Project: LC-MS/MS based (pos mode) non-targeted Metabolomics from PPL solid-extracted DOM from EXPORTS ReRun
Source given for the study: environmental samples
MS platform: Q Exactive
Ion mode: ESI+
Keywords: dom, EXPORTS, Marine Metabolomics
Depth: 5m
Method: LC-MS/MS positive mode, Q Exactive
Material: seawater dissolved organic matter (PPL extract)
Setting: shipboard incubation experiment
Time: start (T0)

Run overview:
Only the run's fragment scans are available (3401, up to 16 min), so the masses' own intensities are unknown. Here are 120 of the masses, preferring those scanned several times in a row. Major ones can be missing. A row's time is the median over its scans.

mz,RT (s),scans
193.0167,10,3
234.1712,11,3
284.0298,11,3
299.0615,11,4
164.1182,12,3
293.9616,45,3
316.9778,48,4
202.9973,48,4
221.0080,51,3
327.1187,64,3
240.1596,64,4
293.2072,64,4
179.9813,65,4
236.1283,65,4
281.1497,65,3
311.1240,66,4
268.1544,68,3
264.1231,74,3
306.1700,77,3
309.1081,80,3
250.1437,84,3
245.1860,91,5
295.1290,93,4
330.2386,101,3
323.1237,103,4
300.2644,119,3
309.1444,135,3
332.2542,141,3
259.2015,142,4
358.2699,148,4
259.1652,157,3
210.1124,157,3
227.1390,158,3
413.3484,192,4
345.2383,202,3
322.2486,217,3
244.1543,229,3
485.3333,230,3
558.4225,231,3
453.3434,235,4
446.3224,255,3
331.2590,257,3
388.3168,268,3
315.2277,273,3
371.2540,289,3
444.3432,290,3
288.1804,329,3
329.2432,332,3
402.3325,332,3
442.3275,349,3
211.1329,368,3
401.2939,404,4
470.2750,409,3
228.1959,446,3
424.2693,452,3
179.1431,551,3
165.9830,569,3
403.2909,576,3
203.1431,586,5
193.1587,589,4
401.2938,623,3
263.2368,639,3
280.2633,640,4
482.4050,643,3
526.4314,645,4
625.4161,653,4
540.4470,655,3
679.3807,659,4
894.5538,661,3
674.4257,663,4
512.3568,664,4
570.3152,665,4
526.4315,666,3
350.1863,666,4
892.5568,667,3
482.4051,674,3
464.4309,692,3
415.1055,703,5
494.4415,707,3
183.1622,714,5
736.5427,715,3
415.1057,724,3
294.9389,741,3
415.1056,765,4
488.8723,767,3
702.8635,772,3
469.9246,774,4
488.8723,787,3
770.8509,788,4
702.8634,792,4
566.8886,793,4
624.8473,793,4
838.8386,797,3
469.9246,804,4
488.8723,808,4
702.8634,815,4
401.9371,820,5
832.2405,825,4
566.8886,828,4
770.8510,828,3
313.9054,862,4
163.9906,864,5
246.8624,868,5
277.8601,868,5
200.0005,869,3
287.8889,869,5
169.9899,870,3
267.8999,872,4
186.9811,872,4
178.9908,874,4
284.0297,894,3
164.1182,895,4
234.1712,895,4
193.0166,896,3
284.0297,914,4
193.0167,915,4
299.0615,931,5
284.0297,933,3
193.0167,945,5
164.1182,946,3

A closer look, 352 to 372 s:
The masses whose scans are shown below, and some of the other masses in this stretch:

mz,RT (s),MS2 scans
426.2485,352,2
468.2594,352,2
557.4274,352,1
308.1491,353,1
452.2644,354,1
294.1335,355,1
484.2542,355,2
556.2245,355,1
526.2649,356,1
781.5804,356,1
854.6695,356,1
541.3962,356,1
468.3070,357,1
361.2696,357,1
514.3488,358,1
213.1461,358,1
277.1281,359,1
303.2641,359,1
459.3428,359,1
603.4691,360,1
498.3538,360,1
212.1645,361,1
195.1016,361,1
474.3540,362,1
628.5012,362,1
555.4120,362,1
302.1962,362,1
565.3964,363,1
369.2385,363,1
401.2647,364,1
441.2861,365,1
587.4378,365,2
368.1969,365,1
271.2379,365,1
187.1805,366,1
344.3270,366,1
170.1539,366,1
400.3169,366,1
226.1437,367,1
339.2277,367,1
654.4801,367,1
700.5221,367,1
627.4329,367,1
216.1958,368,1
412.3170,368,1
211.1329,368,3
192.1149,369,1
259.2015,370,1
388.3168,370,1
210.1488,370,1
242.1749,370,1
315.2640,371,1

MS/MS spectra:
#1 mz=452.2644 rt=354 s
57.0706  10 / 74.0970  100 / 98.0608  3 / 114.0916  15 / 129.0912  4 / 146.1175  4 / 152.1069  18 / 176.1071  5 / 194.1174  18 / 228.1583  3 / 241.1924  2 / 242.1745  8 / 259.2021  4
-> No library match. No confident formula. Fragments with one fitting formula: 114.0916 C6H12NO+, 74.0970 C4H12N+.

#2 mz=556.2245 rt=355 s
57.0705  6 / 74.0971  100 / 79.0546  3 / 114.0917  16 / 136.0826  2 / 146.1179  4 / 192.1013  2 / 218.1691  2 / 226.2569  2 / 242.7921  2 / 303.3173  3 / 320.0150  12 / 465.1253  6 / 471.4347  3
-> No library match. No confident formula. Fragments with one fitting formula: 114.0917 C6H12NO+, 74.0971 C4H12N+, 57.0705 C4H9+.

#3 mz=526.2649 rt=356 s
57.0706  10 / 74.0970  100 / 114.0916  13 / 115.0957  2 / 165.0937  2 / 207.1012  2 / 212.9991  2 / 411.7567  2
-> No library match. No confident formula. Fragments with one fitting formula: 114.0916 C6H12NO+, 74.0970 C4H12N+.

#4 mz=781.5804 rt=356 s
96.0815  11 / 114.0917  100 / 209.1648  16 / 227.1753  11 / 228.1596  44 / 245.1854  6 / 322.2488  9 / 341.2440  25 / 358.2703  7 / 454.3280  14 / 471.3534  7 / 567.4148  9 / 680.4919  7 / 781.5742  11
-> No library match. No confident formula. Fragments with one fitting formula: 114.0917 C6H12NO+, 96.0815 C6H10N+.

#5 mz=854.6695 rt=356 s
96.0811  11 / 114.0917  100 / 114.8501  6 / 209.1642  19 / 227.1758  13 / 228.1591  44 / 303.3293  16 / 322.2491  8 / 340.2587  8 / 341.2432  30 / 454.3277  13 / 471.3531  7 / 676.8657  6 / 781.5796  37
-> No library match. No confident formula. Fragments with one fitting formula: 114.0917 C6H12NO+, 96.0811 C6H10N+.

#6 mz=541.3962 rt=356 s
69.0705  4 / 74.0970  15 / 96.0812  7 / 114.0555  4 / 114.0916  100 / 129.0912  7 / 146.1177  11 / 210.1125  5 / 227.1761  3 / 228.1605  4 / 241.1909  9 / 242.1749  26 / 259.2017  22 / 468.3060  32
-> Ion formula probably C28H53N4O6+. Estimated probability 0.58.
Fragment ions: m/z 259.2017 C13H27N2O3+; m/z 242.1749 C13H24NO3+; m/z 241.1909 C13H25N2O2+; m/z 210.1125 C11H16NO3+; m/z 146.1177 C7H16NO2+; m/z 129.0912 C7H13O2+; m/z 114.0916 C6H12NO+; m/z 114.0555 C5H8NO2+; m/z 96.0812 C6H10N+; m/z 74.0970 C4H12N+; m/z 69.0705 C5H9+

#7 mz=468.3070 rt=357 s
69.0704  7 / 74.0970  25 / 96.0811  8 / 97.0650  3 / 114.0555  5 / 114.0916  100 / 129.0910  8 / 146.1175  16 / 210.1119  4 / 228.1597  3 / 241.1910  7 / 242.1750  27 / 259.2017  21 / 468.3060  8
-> Ion C24H42N3O6+, likely [M+H]+ of C24H41N3O6; structure open. Estimated probability 0.83. Class: Carboxylic acids and derivatives.
Structure candidates for C24H41N3O6 [M+H]+, most likely first: COC(=O)CCCCCNC(=O)CCCCCNC(=O)CCCCCN1C(=O)CC(C)C1=O (in silico): 14%; other: 86%
Fragment ions: m/z 468.3060 precursor; m/z 259.2017 C13H27N2O3+; m/z 242.1750 C13H24NO3+; m/z 241.1910 C13H25N2O2+; m/z 146.1175 C7H16NO2+; m/z 129.0910 C7H13O2+; m/z 114.0916 C6H12NO+; m/z 114.0555 C5H8NO2+; m/z 96.0811 C6H10N+; m/z 74.0970 C4H12N+; m/z 69.0704 C5H9+

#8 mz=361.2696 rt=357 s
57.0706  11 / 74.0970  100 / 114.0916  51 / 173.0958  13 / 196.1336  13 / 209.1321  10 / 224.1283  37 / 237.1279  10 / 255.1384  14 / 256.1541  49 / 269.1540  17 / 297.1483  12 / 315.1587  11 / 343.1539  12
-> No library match. No confident formula. Fragments with one fitting formula: 114.0916 C6H12NO+, 74.0970 C4H12N+.

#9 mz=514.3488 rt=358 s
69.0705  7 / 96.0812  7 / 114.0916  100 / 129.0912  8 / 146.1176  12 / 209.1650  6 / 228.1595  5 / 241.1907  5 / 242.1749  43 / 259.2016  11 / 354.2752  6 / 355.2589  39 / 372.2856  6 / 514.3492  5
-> Likely COC(=O)CCCCCNC(=O)CCCCCNC(=O)CCCCCNC(=O)CCCCC(=O)OC (C26H47N3O7, [M+H]+). Estimated probability 0.73. Class: Fatty Acyls.
Structure candidates for C26H47N3O7 [M+H]+, most likely first: COC(=O)CCCCCNC(=O)CCCCCNC(=O)CCCCCNC(=O)CCCCC(=O)OC: 73%; other: 27%
Fragment ions: m/z 514.3492 precursor; m/z 372.2856 C19H38N3O4+ (*NCCCCCC(=O)NCCCCCC(=O)NCCCCCC(=O)OC); m/z 355.2589 C19H35N2O4+ (*CCCCCC(=O)NCCCCCC(=O)NCCCCCC(=O)OC); m/z 354.2752 C19H36N3O3+; m/z 259.2016 C13H27N2O3+ (*NCCCCCC(=O)NCCCCCC(=O)OC); m/z 242.1749 C13H24NO3+ (*CCCCCC(=O)NCCCCCC(=O)OC); m/z 228.1595 C12H22NO3+; m/z 209.1650 C12H21N2O+; m/z 146.1176 C7H16NO2+ (*NCCCCCC(=O)OC); m/z 129.0912 C7H13O2+ (*CCCCCC(=O)OC); m/z 114.0916 C6H12NO+; m/z 96.0812 C6H10N+; m/z 69.0705 C5H9+

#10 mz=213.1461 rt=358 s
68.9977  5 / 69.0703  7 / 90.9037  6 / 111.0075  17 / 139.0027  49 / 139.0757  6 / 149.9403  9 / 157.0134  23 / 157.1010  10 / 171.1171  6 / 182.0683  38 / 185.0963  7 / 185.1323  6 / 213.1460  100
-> Composition C10H22NaO3+; not identified further. This ion alone may not settle the call.

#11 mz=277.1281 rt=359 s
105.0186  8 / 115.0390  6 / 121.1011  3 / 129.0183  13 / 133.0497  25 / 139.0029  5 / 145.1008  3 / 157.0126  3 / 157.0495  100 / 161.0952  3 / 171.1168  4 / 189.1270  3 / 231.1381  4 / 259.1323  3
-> Tentatively Triethyl citrate, CCOC(=O)CC(O)(CC(=O)OCC)C(=O)OCC (C12H20O7, [M+H]+). Estimated probability 0.62.
Structure candidates for C12H20O7 [M+H]+, most likely first: Triethyl citrate, CCOC(=O)CC(O)(CC(=O)OCC)C(=O)OCC: 62%; other: 38%
Fragment ions: m/z 157.0495 C7H9O4+; m/z 133.0497 C5H9O4+; m/z 129.0183 C5H5O4+; m/z 115.0390 C5H7O3+; m/z 105.0186 C3H5O4+

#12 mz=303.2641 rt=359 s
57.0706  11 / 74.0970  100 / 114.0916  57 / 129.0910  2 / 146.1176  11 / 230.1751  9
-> Ion formula probably C16H35N2O3+. This scan alone may not settle the call. Estimated probability 0.74.
Fragment ions: m/z 230.1751 C12H24NO3+; m/z 146.1176 C7H16NO2+; m/z 114.0916 C6H12NO+; m/z 74.0970 C4H12N+; m/z 57.0706 C4H9+

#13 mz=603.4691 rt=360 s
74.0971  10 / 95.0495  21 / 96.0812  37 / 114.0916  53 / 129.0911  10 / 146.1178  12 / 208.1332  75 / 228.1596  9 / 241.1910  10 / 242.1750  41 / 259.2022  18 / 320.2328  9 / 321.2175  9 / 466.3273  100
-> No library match. No confident formula. Fragments with one fitting formula: 146.1178 C7H16NO2+, 129.0911 C7H13O2+, 114.0916 C6H12NO+, 96.0812 C6H10N+, 95.0495 C6H7O+, 74.0971 C4H12N+.

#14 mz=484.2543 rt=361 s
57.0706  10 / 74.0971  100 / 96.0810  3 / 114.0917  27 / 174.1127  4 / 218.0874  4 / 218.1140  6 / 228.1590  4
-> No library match. No confident formula. Fragments with one fitting formula: 114.0917 C6H12NO+, 74.0971 C4H12N+.

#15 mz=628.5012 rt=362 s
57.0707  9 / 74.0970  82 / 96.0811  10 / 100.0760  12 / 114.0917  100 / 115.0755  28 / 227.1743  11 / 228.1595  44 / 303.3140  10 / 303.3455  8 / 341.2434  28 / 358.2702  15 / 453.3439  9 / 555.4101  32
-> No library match. No confident formula. Fragments with one fitting formula: 115.0755 C6H11O2+, 114.0917 C6H12NO+, 100.0760 C5H10NO+, 96.0811 C6H10N+, 74.0970 C4H12N+.

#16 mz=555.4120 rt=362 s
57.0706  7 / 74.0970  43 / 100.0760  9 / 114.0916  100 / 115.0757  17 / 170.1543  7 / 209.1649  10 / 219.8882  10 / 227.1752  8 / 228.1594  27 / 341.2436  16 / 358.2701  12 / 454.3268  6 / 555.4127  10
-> Ion C29H55N4O6+, likely [M+H]+ of C29H54N4O6; structure open. Estimated probability 0.88.
Structure candidates for C29H54N4O6 [M+H]+, most likely first: CCCCC(=O)NCCCCCC(=O)NCCCCCC(=O)NCCCCCC(=O)NCCCCCC(=O)O (in silico): 16%; other: 84%
Fragment ions: m/z 555.4127 precursor; m/z 358.2701 C18H36N3O4+; m/z 341.2436 C18H33N2O4+; m/z 228.1594 C12H22NO3+; m/z 227.1752 C12H23N2O2+; m/z 209.1649 C12H21N2O+; m/z 170.1543 C10H20NO+; m/z 115.0757 C6H11O2+; m/z 114.0916 C6H12NO+; m/z 100.0760 C5H10NO+; m/z 74.0970 C4H12N+; m/z 57.0706 C4H9+

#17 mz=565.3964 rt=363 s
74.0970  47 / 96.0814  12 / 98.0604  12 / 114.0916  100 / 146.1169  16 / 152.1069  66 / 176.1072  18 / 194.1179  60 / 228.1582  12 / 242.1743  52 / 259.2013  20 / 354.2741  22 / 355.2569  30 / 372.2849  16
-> Ion formula probably C30H53N4O6+. Estimated probability 0.75.
Fragment ions: m/z 355.2569 C14H35N4O6+; m/z 194.1179 C11H16NO2+; m/z 176.1072 C11H14NO+; m/z 152.1069 C9H14NO+; m/z 114.0916 C6H12NO+; m/z 98.0604 C5H8NO+; m/z 96.0814 C6H10N+; m/z 74.0970 C4H12N+

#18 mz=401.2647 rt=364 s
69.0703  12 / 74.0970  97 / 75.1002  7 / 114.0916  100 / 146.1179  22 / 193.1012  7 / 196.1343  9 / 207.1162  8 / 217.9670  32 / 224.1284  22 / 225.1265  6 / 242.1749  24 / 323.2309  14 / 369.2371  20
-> Ion C20H37N2O6+, likely [M+H]+ of C20H36N2O6; structure open. Estimated probability 0.94. Class: Fatty Acyls.
Structure candidates for C20H36N2O6 [M+H]+, most likely first: O=C(O)CCCCCNC(=O)CCCCCCC(=O)NCCCCCC(=O)O: 18%; COC(=O)CCCCCNC(=O)CCCCC(=O)NCCCCCC(=O)OC: 16%; other: 66%
Fragment ions: m/z 242.1749 C13H24NO3+; m/z 224.1284 C12H18NO3+; m/z 196.1343 C11H18NO2+; m/z 193.1012 C15H13+; m/z 146.1179 C7H16NO2+; m/z 114.0916 C6H12NO+; m/z 74.0970 C4H12N+; m/z 69.0703 C5H9+

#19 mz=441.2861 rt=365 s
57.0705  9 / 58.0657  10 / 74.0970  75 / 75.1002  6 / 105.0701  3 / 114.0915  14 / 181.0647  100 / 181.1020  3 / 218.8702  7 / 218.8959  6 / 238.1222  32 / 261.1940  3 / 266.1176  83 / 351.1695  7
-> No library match. Formula candidates: C25H37N4O3+ 0.70. Top candidate: [M+H]+ of C25H36N4O3. Assuming C25H37N4O3+: assigned ions: 266.1176 C17H16NO2+, 181.0647 C13H9O+, 114.0915 C6H12NO+, 74.0970 C4H12N+, 58.0657 C3H8N+, 57.0705 C4H9+.

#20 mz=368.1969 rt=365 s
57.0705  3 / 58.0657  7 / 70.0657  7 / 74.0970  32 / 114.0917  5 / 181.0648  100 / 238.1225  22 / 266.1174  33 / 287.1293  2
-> Ion formula probably C21H26N3O3+. Estimated probability 0.80.
Fragment ions: m/z 266.1174 C17H16NO2+; m/z 238.1225 C16H16NO+; m/z 181.0648 C13H9O+; m/z 114.0917 C6H12NO+; m/z 74.0970 C4H12N+; m/z 70.0657 C4H8N+; m/z 58.0657 C3H8N+

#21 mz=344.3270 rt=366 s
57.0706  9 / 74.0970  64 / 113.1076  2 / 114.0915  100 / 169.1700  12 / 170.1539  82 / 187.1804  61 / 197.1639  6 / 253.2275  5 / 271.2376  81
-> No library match. No confident formula. Fragments with one fitting formula: 169.1700 C10H21N2+, 114.0915 C6H12NO+, 74.0970 C4H12N+, 57.0706 C4H9+.

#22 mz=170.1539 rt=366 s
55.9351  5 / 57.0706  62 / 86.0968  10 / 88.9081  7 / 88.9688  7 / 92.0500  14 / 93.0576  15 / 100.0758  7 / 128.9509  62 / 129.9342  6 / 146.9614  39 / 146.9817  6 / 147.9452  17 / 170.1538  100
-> Ion C10H20NO+, likely [M+H]+ of C10H19NO; structure open.

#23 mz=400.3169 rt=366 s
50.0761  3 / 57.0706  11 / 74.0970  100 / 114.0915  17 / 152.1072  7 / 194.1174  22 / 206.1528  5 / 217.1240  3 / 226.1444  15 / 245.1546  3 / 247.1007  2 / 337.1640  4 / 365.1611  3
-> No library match. Formula candidates: C21H42N3O4+ 0.32. Fragments with one fitting formula: 152.1072 C9H14NO+, 114.0915 C6H12NO+, 74.0970 C4H12N+.

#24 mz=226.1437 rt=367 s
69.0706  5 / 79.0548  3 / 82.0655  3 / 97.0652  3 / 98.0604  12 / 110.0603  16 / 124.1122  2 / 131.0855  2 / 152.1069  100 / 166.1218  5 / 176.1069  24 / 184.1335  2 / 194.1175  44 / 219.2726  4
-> Ion C12H20NO3+, likely [M+H]+ of C12H19NO3; structure open. Estimated probability 0.88.
Fragment ions: m/z 194.1175 C11H16NO2+; m/z 176.1069 C11H14NO+; m/z 152.1069 C9H14NO+; m/z 110.0603 C6H8NO+; m/z 98.0604 C5H8NO+; m/z 69.0706 C5H9+

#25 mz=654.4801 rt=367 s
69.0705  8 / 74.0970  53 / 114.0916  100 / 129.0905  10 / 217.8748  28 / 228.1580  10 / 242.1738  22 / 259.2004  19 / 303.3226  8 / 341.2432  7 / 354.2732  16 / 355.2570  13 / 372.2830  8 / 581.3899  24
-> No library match. No confident formula. Fragments with one fitting formula: 114.0916 C6H12NO+, 74.0970 C4H12N+, 69.0705 C5H9+.

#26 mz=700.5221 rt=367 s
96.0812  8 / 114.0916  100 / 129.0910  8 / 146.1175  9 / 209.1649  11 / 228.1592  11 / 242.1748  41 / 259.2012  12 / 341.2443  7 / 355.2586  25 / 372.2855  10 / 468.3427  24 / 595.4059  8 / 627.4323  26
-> Ion formula probably C36H70N5O8+. Estimated probability 0.75.
Fragment ions: m/z 372.2855 C19H38N3O4+; m/z 355.2586 C17H33N5O3+•; m/z 341.2443 C18H33N2O4+; m/z 228.1592 C12H22NO3+; m/z 209.1649 C12H21N2O+; m/z 146.1175 C7H16NO2+; m/z 129.0910 C7H13O2+; m/z 114.0916 C6H12NO+; m/z 96.0812 C6H10N+

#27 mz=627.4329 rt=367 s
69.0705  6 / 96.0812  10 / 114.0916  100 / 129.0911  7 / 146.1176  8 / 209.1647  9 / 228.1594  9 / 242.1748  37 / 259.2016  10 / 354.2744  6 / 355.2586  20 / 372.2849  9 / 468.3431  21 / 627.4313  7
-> Tentatively COC(=O)CCCCCNC(=O)CCCCCNC(=O)CCCCCNC(=O)CCCCCNC(=O)CCCCC(=O)OC (C32H58N4O8, [M+H]+). Estimated probability 0.56. Class: Fatty Acyls.
Structure candidates for C32H58N4O8 [M+H]+, most likely first: COC(=O)CCCCCNC(=O)CCCCCNC(=O)CCCCCNC(=O)CCCCCNC(=O)CCCCC(=O)OC: 56%; other: 44%
Fragment ions: m/z 627.4313 precursor; m/z 468.3431 C25H46N3O5+; m/z 259.2016 C13H27N2O3+; m/z 228.1594 C12H22NO3+; m/z 209.1647 C12H21N2O+; m/z 146.1176 C7H16NO2+; m/z 129.0911 C7H13O2+; m/z 114.0916 C6H12NO+; m/z 96.0812 C6H10N+; m/z 69.0705 C5H9+

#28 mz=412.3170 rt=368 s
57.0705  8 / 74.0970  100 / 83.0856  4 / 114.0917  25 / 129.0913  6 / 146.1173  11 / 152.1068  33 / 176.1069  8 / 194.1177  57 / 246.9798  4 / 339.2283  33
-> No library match. Formula candidates: C22H42N3O4+ 0.73. Top candidate: [M+H]+ of C22H41N3O4. Assuming C22H42N3O4+: peaks explained: 339.2283 C18H31N2O4+, 194.1177 C11H16NO2+, 176.1069 C11H14NO+, 152.1068 C9H14NO+, 146.1173 C7H16NO2+, 129.0913 C7H13O2+, 114.0917 C6H12NO+, 74.0970 C4H12N+, 57.0705 C4H9+.

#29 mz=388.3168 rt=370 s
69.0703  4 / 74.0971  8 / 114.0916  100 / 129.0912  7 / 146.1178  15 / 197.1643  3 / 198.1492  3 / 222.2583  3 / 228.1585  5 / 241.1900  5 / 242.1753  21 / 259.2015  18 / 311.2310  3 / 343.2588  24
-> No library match. Formula candidates: C20H42N3O4+ 0.12. Mass differences fit C2H7N to 343.2588. Fragments with one fitting formula: 146.1178 C7H16NO2+, 129.0912 C7H13O2+, 114.0916 C6H12NO+, 74.0971 C4H12N+.

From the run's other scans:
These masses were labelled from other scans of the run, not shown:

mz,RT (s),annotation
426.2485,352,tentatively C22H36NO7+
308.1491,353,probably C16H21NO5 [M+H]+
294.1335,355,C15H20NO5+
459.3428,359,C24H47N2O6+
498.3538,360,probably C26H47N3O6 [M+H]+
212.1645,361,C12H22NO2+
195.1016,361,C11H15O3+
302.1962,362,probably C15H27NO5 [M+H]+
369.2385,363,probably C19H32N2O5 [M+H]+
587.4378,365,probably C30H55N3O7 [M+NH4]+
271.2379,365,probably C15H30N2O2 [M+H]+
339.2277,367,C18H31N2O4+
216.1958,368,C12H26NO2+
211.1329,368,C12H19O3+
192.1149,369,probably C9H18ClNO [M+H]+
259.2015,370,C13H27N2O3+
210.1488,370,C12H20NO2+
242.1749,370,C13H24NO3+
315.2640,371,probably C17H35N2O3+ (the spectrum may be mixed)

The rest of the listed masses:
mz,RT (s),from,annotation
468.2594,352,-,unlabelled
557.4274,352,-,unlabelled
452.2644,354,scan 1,unlabelled
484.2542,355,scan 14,unlabelled
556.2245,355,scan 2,unlabelled
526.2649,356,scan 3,unlabelled
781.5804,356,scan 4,unlabelled
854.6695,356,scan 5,unlabelled
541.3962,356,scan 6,tentatively C28H53N4O6+
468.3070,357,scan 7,probably C24H41N3O6 [M+H]+
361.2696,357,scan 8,unlabelled
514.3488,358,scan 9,"likely COC(=O)CCCCCNC(=O)CCCCCNC(=O)CCCCCNC(=O)CCCCC(=O)OC, C26H47N3O7 [M+H]+, usually a lab contaminant"
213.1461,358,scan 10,probably C10H22NaO3+
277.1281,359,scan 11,"tentatively Triethyl citrate, C12H20O7 [M+H]+, usually a lab contaminant"
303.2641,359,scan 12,tentatively C16H35N2O3+
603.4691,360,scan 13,unlabelled
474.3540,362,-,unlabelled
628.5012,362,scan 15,unlabelled
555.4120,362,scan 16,probably C29H54N4O6 [M+H]+
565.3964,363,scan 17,tentatively C30H53N4O6+
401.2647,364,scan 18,probably C20H36N2O6 [M+H]+
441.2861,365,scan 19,unlabelled
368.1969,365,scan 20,tentatively C21H26N3O3+
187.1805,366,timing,probably [M+NH4]+ of the molecule that gives 170.1539 (C10H19NO)
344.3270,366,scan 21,unlabelled
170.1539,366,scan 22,probably C10H19NO [M+H]+
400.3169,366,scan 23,unlabelled
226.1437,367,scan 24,probably C12H19NO3 [M+H]+
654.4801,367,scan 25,unlabelled
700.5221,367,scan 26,tentatively C36H70N5O8+
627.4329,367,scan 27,"tentatively COC(=O)CCCCCNC(=O)CCCCCNC(=O)CCCCCNC(=O)CCCCCNC(=O)CCCCC(=O)OC, C32H58N4O8 [M+H]+, usually a lab contaminant"
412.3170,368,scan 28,unlabelled
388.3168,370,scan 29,unlabelled

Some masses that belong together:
- At 366 s, 2 masses probably come from one molecule, C10H19NO: 170.1539 [M+H]+ and 187.1805 [M+NH4]+.